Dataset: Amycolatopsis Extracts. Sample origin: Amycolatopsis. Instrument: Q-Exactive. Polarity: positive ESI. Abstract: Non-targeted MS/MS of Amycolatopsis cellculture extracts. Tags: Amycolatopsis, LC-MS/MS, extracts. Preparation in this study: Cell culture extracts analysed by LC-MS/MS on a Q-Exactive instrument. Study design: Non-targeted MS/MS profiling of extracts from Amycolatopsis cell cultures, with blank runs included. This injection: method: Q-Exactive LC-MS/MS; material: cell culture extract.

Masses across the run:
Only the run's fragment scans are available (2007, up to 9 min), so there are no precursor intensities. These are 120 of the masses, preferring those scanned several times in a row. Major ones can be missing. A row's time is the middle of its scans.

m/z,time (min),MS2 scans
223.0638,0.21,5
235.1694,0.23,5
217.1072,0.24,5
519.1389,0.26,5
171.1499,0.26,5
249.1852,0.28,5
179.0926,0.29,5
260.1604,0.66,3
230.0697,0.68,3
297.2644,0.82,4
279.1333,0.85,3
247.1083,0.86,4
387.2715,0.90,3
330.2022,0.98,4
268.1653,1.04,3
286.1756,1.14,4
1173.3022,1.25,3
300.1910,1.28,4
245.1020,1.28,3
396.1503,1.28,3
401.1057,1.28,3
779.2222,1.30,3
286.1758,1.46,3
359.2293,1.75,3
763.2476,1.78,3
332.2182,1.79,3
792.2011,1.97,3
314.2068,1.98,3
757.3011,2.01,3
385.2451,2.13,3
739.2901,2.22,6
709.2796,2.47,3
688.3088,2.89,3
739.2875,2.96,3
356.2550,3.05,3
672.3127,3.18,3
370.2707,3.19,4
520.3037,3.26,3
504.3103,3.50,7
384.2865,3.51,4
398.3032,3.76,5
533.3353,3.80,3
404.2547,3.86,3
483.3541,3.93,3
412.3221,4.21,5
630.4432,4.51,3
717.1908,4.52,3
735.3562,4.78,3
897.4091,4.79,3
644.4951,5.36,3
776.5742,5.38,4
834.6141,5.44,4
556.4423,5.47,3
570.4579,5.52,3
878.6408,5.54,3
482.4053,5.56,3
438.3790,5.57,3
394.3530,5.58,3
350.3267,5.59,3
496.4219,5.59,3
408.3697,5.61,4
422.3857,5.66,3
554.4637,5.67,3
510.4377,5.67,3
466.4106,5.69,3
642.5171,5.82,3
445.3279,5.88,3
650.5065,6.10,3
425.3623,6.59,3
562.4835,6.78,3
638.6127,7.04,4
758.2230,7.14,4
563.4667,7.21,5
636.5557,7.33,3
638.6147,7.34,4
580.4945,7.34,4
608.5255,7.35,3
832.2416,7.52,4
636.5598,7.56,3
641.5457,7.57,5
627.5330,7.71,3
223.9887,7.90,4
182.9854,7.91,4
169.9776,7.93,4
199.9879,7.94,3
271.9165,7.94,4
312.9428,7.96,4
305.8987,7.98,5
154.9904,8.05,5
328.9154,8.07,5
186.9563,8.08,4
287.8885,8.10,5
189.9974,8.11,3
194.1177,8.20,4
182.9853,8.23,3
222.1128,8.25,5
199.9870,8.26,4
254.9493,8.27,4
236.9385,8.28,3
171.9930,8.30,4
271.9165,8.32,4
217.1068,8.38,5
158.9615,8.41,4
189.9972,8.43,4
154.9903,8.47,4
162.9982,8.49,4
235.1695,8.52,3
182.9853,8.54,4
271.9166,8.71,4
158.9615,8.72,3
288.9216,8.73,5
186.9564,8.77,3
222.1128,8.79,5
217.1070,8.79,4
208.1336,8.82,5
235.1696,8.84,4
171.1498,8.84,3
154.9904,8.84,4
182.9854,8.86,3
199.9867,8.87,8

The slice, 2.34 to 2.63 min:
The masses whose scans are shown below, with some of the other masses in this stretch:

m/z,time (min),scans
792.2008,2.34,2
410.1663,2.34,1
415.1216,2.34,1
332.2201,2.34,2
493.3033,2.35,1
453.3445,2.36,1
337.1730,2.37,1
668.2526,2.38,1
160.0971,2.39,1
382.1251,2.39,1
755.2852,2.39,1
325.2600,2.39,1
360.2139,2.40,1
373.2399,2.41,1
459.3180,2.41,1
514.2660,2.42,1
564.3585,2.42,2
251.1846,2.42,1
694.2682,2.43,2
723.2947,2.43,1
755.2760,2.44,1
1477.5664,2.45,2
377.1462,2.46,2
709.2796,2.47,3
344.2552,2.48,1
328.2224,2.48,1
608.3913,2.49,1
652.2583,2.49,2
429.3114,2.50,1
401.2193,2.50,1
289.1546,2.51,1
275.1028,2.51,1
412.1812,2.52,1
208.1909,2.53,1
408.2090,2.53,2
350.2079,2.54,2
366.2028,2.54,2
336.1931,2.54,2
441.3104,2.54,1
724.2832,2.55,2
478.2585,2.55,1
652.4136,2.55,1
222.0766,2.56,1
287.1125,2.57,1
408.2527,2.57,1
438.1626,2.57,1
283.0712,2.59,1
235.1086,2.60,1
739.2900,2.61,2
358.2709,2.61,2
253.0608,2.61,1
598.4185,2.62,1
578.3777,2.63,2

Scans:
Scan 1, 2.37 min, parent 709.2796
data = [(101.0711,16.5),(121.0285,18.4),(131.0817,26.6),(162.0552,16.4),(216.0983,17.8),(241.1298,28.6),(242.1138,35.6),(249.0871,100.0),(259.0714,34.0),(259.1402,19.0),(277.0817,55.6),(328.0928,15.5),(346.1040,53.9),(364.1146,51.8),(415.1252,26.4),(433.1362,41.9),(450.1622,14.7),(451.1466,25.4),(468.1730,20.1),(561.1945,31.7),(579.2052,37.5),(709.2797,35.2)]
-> Low-mass fragments fit 131.0817 C5H11N2O2+, 101.0711 C4H9N2O+. Formula candidates: C28H45N4O17+ 0.28; C33H45N2O15+ 0.08.

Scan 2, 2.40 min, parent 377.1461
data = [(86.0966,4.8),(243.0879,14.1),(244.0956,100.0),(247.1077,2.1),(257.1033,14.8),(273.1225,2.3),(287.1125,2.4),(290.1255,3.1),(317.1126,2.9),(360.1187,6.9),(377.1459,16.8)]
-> Best ion formula, uncertain: C17H21N4O6+. A better scan would help confirm this.
Possible structures for C17H20N4O6 [M+H]+ (probability): Riboflavin, Cc1cc2nc3c(=O)[nH]c(=O)nc-3n(CC(O)C(O)C(O)CO)c2cc1C (45%); something else (55%)
Peaks: 86.0966 C5H12N+; 360.1187 C17H18N3O6+ (NH3 lost); 377.1459 C17H21N4O6+ precursor

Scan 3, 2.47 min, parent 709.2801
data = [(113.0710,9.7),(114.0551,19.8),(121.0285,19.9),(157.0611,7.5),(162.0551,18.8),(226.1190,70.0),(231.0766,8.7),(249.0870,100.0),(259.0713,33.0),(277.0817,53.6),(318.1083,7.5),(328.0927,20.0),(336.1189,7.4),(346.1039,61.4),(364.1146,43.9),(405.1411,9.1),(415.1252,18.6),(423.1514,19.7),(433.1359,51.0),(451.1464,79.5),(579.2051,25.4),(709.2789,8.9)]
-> Low-mass fragments fit 114.0551 C5H8NO2+, 113.0710 C5H9N2O+.

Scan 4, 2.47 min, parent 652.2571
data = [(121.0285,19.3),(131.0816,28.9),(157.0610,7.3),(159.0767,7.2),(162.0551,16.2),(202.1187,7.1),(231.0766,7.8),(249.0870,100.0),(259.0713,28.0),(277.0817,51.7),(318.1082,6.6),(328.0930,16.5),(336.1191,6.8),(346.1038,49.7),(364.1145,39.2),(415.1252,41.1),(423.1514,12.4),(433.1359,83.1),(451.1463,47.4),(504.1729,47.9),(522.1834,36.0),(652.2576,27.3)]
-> C27H38N7O12+; most likely C27H37N7O12 as [M+H]+. No structure assigned. Likely class: Carboxylic acids and derivatives.
Possible structures for C27H37N7O12 [M+H]+ (probability): CC(NC(=O)C(CO)NC(=O)C(CO)NC(=O)C(CO)NC(=O)C1COC(c2ccccc2O)=N1)C(=O)NC1CCCN(O)C1=O (in silico) (16%); something else (84%)
Peaks: 121.0285 C7H5O2+; 131.0816 C5H11N2O2+; 157.0610 C6H9N2O3+; 159.0767 C6H11N2O3+; 162.0551 C9H8NO2+; 202.1187 C8H16N3O3+; 231.0766 C12H11N2O3+; 259.0713 C13H11N2O4+; 277.0817 C13H13N2O5+; 364.1145 C16H18N3O7+; 451.1463 C19H23N4O9+; 504.1729 C22H26N5O9+; 522.1834 C22H28N5O10+; 652.2576 C27H38N7O12+ precursor

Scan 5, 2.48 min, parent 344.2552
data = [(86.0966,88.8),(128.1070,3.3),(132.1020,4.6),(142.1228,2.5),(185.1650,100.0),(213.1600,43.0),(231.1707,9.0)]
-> Tentatively Val-Leu-Ile, CCC(C)C(NC(=O)C(CC(C)C)NC(=O)C(N)C(C)C)C(=O)O or a related isomer (C17H33N3O4, [M+H]+). Likely class: Polypeptides.
Peaks: 86.0966 C5H12N+; 132.1020 C6H14NO2+; 185.1650 C10H21N2O+; 213.1600 C11H21N2O2+; 231.1707 C11H23N2O3+

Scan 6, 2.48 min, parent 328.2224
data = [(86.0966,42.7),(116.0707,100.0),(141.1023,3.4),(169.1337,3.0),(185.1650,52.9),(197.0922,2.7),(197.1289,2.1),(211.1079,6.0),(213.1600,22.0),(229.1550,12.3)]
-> C16H30N3O4+; most likely C16H29N3O4 as [M+H]+. No structure assigned. Likely class: Carboxylic acids and derivatives.
Possible structures for C16H29N3O4 [M+H]+ (probability): Ile-Val-Pro, CCC(C)C(N)C(=O)NC(C(=O)N1CCCC1C(=O)O)C(C)C (10%); Val-Ile-Pro, CCC(C)C(NC(=O)C(N)C(C)C)C(=O)N1CCCC1C(=O)O (8%); Leu-Val-Pro, CC(C)CC(N)C(=O)NC(C(=O)N1CCCC1C(=O)O)C(C)C (6%); Val-Leu-Pro, CC(C)CC(NC(=O)C(N)C(C)C)C(=O)N1CCCC1C(=O)O (4%); something else (72%)
Peaks: 86.0966 C5H12N+; 116.0707 C5H10NO2+; 185.1650 C10H21N2O+; 211.1079 C10H15N2O3+; 213.1600 C11H21N2O2+; 229.1550 C11H21N2O3+ (C5H9NO lost)

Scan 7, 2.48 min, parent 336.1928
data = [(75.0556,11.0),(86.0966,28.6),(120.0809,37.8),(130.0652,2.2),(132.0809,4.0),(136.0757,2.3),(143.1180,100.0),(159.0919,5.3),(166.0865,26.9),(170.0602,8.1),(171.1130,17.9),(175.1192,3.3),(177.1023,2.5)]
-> C17H26N3O4+; most likely C17H25N3O4 as [M+H]+. No structure assigned.
Possible structures for C17H25N3O4 [M+H]+ (probability): Gly-Leu-Phe, CC(C)CC(NC(=O)CN)C(=O)NC(Cc1ccccc1)C(=O)O (20%); Leu-Gly-Phe, CC(C)CC(N)C(=O)NCC(=O)NC(Cc1ccccc1)C(=O)O (5%); Val-Ala-Phe, CC(NC(=O)C(N)C(C)C)C(=O)NC(Cc1ccccc1)C(=O)O (4%); something else (71%)
Peaks: 75.0556 C2H7N2O+; 86.0966 C5H12N+; 120.0809 C8H10N+; 143.1180 C7H15N2O+; 159.0919 C10H11N2+; 166.0865 C9H12NO2+; 170.0602 C11H8NO+; 171.1130 C8H15N2O2+

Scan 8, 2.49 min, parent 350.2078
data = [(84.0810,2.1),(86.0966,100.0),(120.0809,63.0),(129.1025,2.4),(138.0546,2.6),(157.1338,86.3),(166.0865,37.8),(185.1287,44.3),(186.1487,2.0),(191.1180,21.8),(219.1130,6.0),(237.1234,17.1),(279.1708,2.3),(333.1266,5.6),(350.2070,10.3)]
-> Likely Ile-Ala-Phe, CCC(C)C(N)C(=O)NC(C)C(=O)NC(Cc1ccccc1)C(=O)O or a close isomer (C18H27N3O4, [M+H]+). Likely class: Polypeptides.
Peaks: 86.0966 C5H12N+; 120.0809 C8H10N+; 157.1338 C8H17N2O+; 166.0865 C9H12NO2+; 185.1287 C9H17N2O2+; 191.1180 C11H15N2O+; 219.1130 C12H15N2O2+; 237.1234 C12H17N2O3+; 350.2070 C18H28N3O4+ precursor

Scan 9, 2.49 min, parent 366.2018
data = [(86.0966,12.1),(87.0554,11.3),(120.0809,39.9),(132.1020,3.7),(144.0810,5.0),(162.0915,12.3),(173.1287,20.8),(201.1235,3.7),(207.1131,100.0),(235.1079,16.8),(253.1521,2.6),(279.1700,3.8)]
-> C18H28N3O5+; most likely C18H27N3O5 as [M+H]+. No structure assigned. Likely class: Polypeptides.
Possible structures for C18H27N3O5 [M+H]+ (probability): Ser-Phe-Leu, CC(C)CC(NC(=O)C(Cc1ccccc1)NC(=O)C(N)CO)C(=O)O (20%); Ser-Phe-Ile, CCC(C)C(NC(=O)C(Cc1ccccc1)NC(=O)C(N)CO)C(=O)O (14%); something else (66%)
Peaks: 86.0966 C5H12N+; 87.0554 C3H7N2O+; 120.0809 C8H10N+; 144.0810 C10H10N+; 162.0915 C10H12NO+; 173.1287 C8H17N2O2+; 207.1131 C11H15N2O2+; 235.1079 C12H15N2O3+

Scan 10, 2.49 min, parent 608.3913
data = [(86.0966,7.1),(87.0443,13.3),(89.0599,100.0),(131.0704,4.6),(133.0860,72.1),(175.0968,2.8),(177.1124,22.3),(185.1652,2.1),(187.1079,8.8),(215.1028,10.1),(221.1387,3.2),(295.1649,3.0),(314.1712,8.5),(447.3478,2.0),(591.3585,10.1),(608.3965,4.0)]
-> Low-mass fragments fit 89.0599 C4H9O2+, 87.0443 C4H7O2+, 86.0966 C5H12N+. Formula candidates: C32H54N3O8+ 0.22.

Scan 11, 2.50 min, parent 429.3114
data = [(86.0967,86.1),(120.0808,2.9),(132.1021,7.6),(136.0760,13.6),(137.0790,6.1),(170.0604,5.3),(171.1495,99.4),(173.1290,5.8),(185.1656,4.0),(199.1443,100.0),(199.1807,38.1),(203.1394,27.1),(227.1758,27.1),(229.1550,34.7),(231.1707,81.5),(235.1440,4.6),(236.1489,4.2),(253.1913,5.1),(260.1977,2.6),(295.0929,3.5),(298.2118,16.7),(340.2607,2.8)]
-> Formula candidates: C26H41N2O3+ 0.63. The first would be C26H40N2O3 as [M+H]+. If C26H41N2O3+: assigned ions: 253.1913 C14H25N2O2+, 235.1440 C13H19N2O2+, 231.1707 C11H23N2O3+, 229.1550 C11H21N2O3+, 227.1758 C12H23N2O2+, 203.1394 C9H19N2O3+, 199.1807 C11H23N2O+, 199.1443 C10H19N2O2+, 173.1290 C8H17N2O2+, 171.1495 C9H19N2O+, 170.0604 C11H8NO+, 136.0760 C8H10NO+, 132.1021 C6H14NO2+, 86.0967 C5H12N+.

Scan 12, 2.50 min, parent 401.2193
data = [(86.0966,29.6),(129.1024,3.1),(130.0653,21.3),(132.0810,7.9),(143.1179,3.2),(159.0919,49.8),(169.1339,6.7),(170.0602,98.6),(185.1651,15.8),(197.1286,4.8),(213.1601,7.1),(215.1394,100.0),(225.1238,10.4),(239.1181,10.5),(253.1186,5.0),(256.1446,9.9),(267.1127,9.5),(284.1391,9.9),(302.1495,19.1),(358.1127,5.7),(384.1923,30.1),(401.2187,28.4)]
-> Tentatively CC(C)C(NC(=O)C1CCCN1C(=O)C(N)Cc1c[nH]c2ccccc12)C(=O)O or a related isomer (C21H28N4O4, [M+H]+).
Possible structures for C21H28N4O4 [M+H]+ (probability): CC(C)C(NC(=O)C1CCCN1C(=O)C(N)Cc1c[nH]c2ccccc12)C(=O)O (43%); CC(C)C(NC(=O)C(N)Cc1c[nH]c2ccccc12)C(=O)N1CCCC1C(=O)O (3%); something else (54%)
Peaks: 86.0966 C5H12N+; 130.0653 C9H8N+; 132.0810 C9H10N+; 159.0919 C10H11N2+; 169.1339 C9H17N2O+; 170.0602 C11H8NO+; 185.1651 C10H21N2O+; 197.1286 C10H17N2O2+; 213.1601 C11H21N2O2+; 215.1394 C10H19N2O3+; 225.1238 C11H17N2O3+; 239.1181 C15H15N2O+; 253.1186 C12H17N2O4+; 256.1446 C15H18N3O+; 267.1127 C16H15N2O2+; 284.1391 C16H18N3O2+; 302.1495 C16H20N3O3+ (C5H9NO lost); 384.1923 C21H26N3O4+ (NH3 lost); 401.2187 C21H29N4O4+ precursor

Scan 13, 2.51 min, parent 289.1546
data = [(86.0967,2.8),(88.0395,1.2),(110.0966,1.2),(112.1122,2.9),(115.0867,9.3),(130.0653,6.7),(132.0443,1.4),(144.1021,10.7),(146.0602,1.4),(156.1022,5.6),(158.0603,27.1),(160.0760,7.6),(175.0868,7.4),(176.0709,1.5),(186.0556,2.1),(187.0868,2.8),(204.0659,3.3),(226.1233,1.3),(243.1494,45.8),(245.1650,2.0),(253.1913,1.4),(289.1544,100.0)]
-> C16H21N2O3+; most likely C16H20N2O3 as [M+H]+. No structure assigned. Likely class: Carboxylic acids and derivatives.
Peaks: 86.0967 C5H12N+; 112.1122 C7H14N+; 115.0867 C5H11N2O+; 130.0653 C9H8N+; 144.1021 C7H14NO2+; 156.1022 C8H14NO2+; 158.0603 C10H8NO+; 160.0760 C10H10NO+; 175.0868 C10H11N2O+; 186.0556 C11H8NO2+; 187.0868 C11H11N2O+; 204.0659 C11H10NO3+ (C5H11N lost); 243.1494 C15H19N2O+ (CH2O2 lost); 245.1650 C15H21N2O+ (CO2 lost); 289.1544 C16H21N2O3+ precursor

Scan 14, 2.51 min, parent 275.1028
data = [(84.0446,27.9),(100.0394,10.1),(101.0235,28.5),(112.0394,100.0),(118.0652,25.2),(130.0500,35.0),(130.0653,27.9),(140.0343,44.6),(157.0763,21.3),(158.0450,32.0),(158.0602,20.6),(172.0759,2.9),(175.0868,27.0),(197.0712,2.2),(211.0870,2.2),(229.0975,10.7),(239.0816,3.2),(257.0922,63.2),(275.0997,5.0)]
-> C14H15N2O4+; most likely C14H14N2O4 as [M+H]+. No structure assigned. Likely class: Indoles and derivatives.
Possible structures for C14H14N2O4 [M+H]+ (probability): O=C(O)CCC(=O)NCC(=O)c1c[nH]c2ccccc12 (in silico) (22%); something else (78%)
Peaks: 84.0446 C4H6NO+; 100.0394 C4H6NO2+; 101.0235 C4H5O3+; 112.0394 C5H6NO2+; 118.0652 C8H8N+; 130.0500 C5H8NO3+; 130.0653 C9H8N+; 140.0343 C6H6NO3+; 157.0763 C10H9N2+; 158.0450 C6H8NO4+; 158.0602 C10H8NO+; 175.0868 C10H11N2O+; 229.0975 C13H13N2O2+ (CH2O2 lost); 257.0922 C14H13N2O3+ (H2O lost); 275.0997 C14H15N2O4+ precursor

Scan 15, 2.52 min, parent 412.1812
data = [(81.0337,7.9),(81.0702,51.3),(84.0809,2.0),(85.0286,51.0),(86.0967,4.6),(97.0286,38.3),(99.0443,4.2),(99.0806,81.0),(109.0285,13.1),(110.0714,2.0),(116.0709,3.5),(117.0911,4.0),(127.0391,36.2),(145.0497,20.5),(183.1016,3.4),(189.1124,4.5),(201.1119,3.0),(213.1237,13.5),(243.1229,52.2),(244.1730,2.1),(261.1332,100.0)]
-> Formula candidates: C16H30NO11+ 0.75. The first would be C16H26O11 as [M+NH4]+. If C16H30NO11+: assigned ions: 261.1332 C12H21O6+, 243.1229 C12H19O5+, 189.1124 C9H17O4+, 145.0497 C6H9O4+, 127.0391 C6H7O3+, 109.0285 C6H5O2+, 99.0806 C6H11O+, 99.0443 C5H7O2+, 97.0286 C5H5O2+, 85.0286 C4H5O2+, 81.0702 C6H9+, 81.0337 C5H5O+.

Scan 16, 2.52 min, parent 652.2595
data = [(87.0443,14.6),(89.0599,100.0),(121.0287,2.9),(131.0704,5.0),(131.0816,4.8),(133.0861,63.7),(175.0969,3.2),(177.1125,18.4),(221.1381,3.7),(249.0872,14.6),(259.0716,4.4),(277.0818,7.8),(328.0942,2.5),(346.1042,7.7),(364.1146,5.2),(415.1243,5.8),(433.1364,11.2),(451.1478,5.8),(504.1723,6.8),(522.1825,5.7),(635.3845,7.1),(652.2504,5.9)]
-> C27H38N7O12+; most likely C27H37N7O12 as [M+H]+. No structure assigned. A better scan would help confirm this.
Possible structures for C27H37N7O12 [M+H]+ (probability): CC(NC(=O)C(CO)NC(=O)C(CO)NC(=O)C(CO)NC(=O)C1COC(c2ccccc2O)=N1)C(=O)NC1CCCN(O)C1=O (in silico) (13%); something else (87%)
Peaks: 87.0443 C4H7O2+; 89.0599 C4H9O2+; 131.0704 C6H11O3+; 131.0816 C5H11N2O2+; 133.0861 C6H13O3+; 177.1125 C8H17O4+; 364.1146 C16H18N3O7+; 504.1723 C22H26N5O9+; 652.2504 C27H38N7O12+ precursor

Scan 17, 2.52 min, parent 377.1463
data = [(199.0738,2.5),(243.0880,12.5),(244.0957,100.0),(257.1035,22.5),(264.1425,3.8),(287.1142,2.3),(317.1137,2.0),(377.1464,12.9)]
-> Tentatively Riboflavin, Cc1cc2nc3c(=O)[nH]c(=O)nc-3n(CC(O)C(O)C(O)CO)c2cc1C (C17H20N4O6, [M+H]+). A better scan would help confirm this.
Possible structures for C17H20N4O6 [M+H]+ (probability): Riboflavin, Cc1cc2nc3c(=O)[nH]c(=O)nc-3n(CC(O)C(O)C(O)CO)c2cc1C (65%); something else (35%)

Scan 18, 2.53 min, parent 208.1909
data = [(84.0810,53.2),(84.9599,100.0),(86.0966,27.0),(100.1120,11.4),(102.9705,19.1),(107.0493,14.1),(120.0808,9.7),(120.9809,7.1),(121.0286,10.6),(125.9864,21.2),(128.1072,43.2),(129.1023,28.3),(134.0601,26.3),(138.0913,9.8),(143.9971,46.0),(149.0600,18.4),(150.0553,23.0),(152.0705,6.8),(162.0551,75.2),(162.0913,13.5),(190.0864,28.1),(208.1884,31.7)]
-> Best ion formula, uncertain: C10H26NO3+. The call may need more than this one scan.

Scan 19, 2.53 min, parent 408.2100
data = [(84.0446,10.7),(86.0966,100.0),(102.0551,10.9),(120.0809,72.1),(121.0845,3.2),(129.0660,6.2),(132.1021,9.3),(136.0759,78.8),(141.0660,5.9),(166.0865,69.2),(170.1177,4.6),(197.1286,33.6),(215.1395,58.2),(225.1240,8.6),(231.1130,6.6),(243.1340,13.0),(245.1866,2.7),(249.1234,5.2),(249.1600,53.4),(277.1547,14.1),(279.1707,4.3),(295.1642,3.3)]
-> Low-mass fragments fit 141.0660 C6H9N2O2+, 129.0660 C5H9N2O2+, 120.0809 C8H10N+, 102.0551 C4H8NO2+, 86.0966 C5H12N+, 84.0446 C4H6NO+.

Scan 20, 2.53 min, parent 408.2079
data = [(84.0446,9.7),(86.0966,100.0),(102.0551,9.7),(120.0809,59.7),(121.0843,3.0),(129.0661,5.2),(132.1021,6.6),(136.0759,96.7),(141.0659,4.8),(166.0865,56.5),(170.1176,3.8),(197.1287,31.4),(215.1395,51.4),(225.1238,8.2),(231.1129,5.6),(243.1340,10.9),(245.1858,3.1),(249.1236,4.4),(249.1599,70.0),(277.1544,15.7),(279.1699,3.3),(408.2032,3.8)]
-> Low-mass fragments fit 129.0661 C5H9N2O2+, 120.0809 C8H10N+, 102.0551 C4H8NO2+, 86.0966 C5H12N+, 84.0446 C4H6NO+.

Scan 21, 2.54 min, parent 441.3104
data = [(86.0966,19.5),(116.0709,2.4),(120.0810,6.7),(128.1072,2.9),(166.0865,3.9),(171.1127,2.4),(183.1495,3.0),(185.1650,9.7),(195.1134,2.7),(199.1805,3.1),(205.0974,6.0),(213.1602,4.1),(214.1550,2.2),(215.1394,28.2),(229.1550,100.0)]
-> C22H41N4O5+; most likely C22H40N4O5 as [M+H]+. No structure assigned.
Peaks: 86.0966 C5H12N+; 120.0810 C8H10N+; 185.1650 C10H21N2O+; 205.0974 C11H13N2O2+; 213.1602 C11H21N2O2+; 215.1394 C10H19N2O3+; 229.1550 C11H21N2O3+

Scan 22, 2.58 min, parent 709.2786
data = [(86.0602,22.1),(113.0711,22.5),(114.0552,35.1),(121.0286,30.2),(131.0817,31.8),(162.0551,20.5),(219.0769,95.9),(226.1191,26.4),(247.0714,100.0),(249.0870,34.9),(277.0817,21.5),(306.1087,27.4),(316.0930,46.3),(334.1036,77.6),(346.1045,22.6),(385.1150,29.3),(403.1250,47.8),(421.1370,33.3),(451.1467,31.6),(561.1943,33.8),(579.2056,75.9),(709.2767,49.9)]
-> Formula candidates: C28H45N4O17+ 0.60. The first would be C28H44N4O17 as [M+H]+. If C28H45N4O17+: peaks explained: 579.2056 C23H35N2O15+, 561.1943 C23H33N2O14+, 451.1467 C18H27O13+, 403.1250 C17H23O11+, 346.1045 C16H16N3O6+, 334.1036 C15H16N3O6+, 316.0930 C15H14N3O5+, 306.1087 C14H16N3O5+, 277.0817 C13H13N2O5+, 249.0870 C12H13N2O4+, 247.0714 C12H11N2O4+, 226.1191 C10H16N3O3+, 219.0769 C11H11N2O3+, 162.0551 C9H8NO2+, 131.0817 C5H11N2O2+, 121.0286 C7H5O2+, 114.0552 C5H8NO2+, 113.0711 C5H9N2O+, 86.0602 C4H8NO+.

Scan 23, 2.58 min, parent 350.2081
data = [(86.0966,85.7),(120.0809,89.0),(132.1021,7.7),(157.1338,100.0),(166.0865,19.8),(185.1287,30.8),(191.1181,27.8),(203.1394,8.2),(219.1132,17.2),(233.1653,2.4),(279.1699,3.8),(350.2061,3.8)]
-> Tentatively Ala-Leu-Phe, CC(C)CC(NC(=O)C(C)N)C(=O)NC(Cc1ccccc1)C(=O)O or a related isomer (C18H27N3O4, [M+H]+). Likely class: Polypeptides.
Possible structures for C18H27N3O4 [M+H]+ (probability): Ala-Leu-Phe, CC(C)CC(NC(=O)C(C)N)C(=O)NC(Cc1ccccc1)C(=O)O (40%); Ala-Ile-Phe, CCC(C)C(NC(=O)C(C)N)C(=O)NC(Cc1ccccc1)C(=O)O (4%); Ala-Phe-Leu, CC(C)CC(NC(=O)C(Cc1ccccc1)NC(=O)C(C)N)C(=O)O (3%); something else (53%)
Peaks: 86.0966 C5H12N+; 120.0809 C8H10N+; 132.1021 C6H14NO2+; 157.1338 C8H17N2O+; 166.0865 C9H12NO2+; 185.1287 C9H17N2O2+; 191.1181 C11H15N2O+; 203.1394 C9H19N2O3+; 219.1132 C12H15N2O2+; 350.2061 C18H28N3O4+ precursor

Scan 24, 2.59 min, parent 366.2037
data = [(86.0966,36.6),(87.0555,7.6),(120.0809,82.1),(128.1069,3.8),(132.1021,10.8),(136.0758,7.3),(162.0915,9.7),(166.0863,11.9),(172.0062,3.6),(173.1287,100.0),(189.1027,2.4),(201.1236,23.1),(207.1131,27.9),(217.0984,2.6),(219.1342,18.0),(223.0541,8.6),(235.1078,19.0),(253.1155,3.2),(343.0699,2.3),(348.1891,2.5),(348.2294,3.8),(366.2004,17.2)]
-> Tentatively Ser-Leu-Phe, CC(C)CC(NC(=O)C(N)CO)C(=O)NC(Cc1ccccc1)C(=O)O or a related isomer (C18H27N3O5, [M+H]+). Likely class: Polypeptides.
Possible structures for C18H27N3O5 [M+H]+ (probability): Ser-Leu-Phe, CC(C)CC(NC(=O)C(N)CO)C(=O)NC(Cc1ccccc1)C(=O)O (26%); Ser-Ile-Phe, CCC(C)C(NC(=O)C(N)CO)C(=O)NC(Cc1ccccc1)C(=O)O (7%); something else (67%)
Peaks: 86.0966 C5H12N+; 87.0555 C3H7N2O+; 120.0809 C8H10N+; 132.1021 C6H14NO2+; 136.0758 C8H10NO+; 162.0915 C10H12NO+; 166.0863 C9H12NO2+; 173.1287 C8H17N2O2+; 201.1236 C9H17N2O3+; 207.1131 C11H15N2O2+; 219.1342 C9H19N2O4+; 235.1078 C12H15N2O3+; 366.2004 C18H28N3O5+ precursor

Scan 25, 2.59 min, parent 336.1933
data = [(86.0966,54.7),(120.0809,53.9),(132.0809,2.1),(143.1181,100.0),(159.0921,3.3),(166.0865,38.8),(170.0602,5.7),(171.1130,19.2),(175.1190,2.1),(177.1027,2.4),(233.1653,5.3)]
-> C17H26N3O4+; most likely C17H25N3O4 as [M+H]+. No structure assigned.
Possible structures for C17H25N3O4 [M+H]+ (probability): Gly-Leu-Phe, CC(C)CC(NC(=O)CN)C(=O)NC(Cc1ccccc1)C(=O)O (20%); Leu-Gly-Phe, CC(C)CC(N)C(=O)NCC(=O)NC(Cc1ccccc1)C(=O)O (5%); Val-Ala-Phe, CC(NC(=O)C(N)C(C)C)C(=O)NC(Cc1ccccc1)C(=O)O (4%); something else (71%)
Peaks: 86.0966 C5H12N+; 120.0809 C8H10N+; 143.1181 C7H15N2O+; 166.0865 C9H12NO2+; 170.0602 C11H8NO+; 171.1130 C8H15N2O2+; 233.1653 C14H21N2O+

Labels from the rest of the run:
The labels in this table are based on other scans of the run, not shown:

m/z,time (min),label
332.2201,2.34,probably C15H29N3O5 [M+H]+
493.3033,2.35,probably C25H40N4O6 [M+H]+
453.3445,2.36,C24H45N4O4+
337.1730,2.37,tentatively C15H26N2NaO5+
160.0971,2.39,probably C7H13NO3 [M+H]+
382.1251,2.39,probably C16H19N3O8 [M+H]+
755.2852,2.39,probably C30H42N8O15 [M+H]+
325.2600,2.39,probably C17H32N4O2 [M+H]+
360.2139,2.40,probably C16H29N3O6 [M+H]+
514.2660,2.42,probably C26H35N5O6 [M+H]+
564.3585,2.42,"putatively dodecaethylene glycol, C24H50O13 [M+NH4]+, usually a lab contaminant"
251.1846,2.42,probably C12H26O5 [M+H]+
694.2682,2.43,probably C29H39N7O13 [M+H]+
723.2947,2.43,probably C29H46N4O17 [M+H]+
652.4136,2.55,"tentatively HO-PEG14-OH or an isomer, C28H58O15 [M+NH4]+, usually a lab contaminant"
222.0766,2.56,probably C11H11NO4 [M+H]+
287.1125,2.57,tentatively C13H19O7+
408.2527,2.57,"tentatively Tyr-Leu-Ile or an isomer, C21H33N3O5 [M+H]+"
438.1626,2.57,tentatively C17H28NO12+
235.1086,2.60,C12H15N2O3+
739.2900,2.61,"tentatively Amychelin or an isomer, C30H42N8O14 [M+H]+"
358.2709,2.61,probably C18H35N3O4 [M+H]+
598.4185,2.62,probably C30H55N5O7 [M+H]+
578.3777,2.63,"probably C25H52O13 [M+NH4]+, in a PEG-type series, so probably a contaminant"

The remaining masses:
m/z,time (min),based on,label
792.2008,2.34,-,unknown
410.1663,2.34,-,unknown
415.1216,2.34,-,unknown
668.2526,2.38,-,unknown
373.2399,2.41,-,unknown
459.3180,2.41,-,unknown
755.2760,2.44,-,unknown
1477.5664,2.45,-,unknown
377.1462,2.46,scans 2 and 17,"tentatively Riboflavin, C17H20N4O6 [M+H]+"
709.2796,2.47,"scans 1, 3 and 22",unknown
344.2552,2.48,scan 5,"tentatively Val-Leu-Ile or an isomer, C17H33N3O4 [M+H]+"
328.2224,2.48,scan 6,probably C16H29N3O4 [M+H]+
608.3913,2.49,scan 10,unknown
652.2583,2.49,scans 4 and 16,probably C27H37N7O12 [M+H]+
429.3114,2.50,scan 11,unknown
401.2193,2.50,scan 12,"tentatively CC(C)C(NC(=O)C1CCCN1C(=O)C(N)Cc1c[nH]c2ccccc12)C(=O)O or an isomer, C21H28N4O4 [M+H]+"
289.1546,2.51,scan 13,probably C16H20N2O3 [M+H]+
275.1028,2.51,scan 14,probably C14H14N2O4 [M+H]+
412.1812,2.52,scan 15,unknown
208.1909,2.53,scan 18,tentatively C10H26NO3+
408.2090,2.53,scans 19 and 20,unknown
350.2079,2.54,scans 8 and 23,"likely Ile-Ala-Phe or an isomer, C18H27N3O4 [M+H]+"
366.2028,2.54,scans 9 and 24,"tentatively Ser-Leu-Phe or an isomer, C18H27N3O5 [M+H]+"
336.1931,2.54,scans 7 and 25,probably C17H25N3O4 [M+H]+
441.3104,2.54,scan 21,probably C22H40N4O5 [M+H]+
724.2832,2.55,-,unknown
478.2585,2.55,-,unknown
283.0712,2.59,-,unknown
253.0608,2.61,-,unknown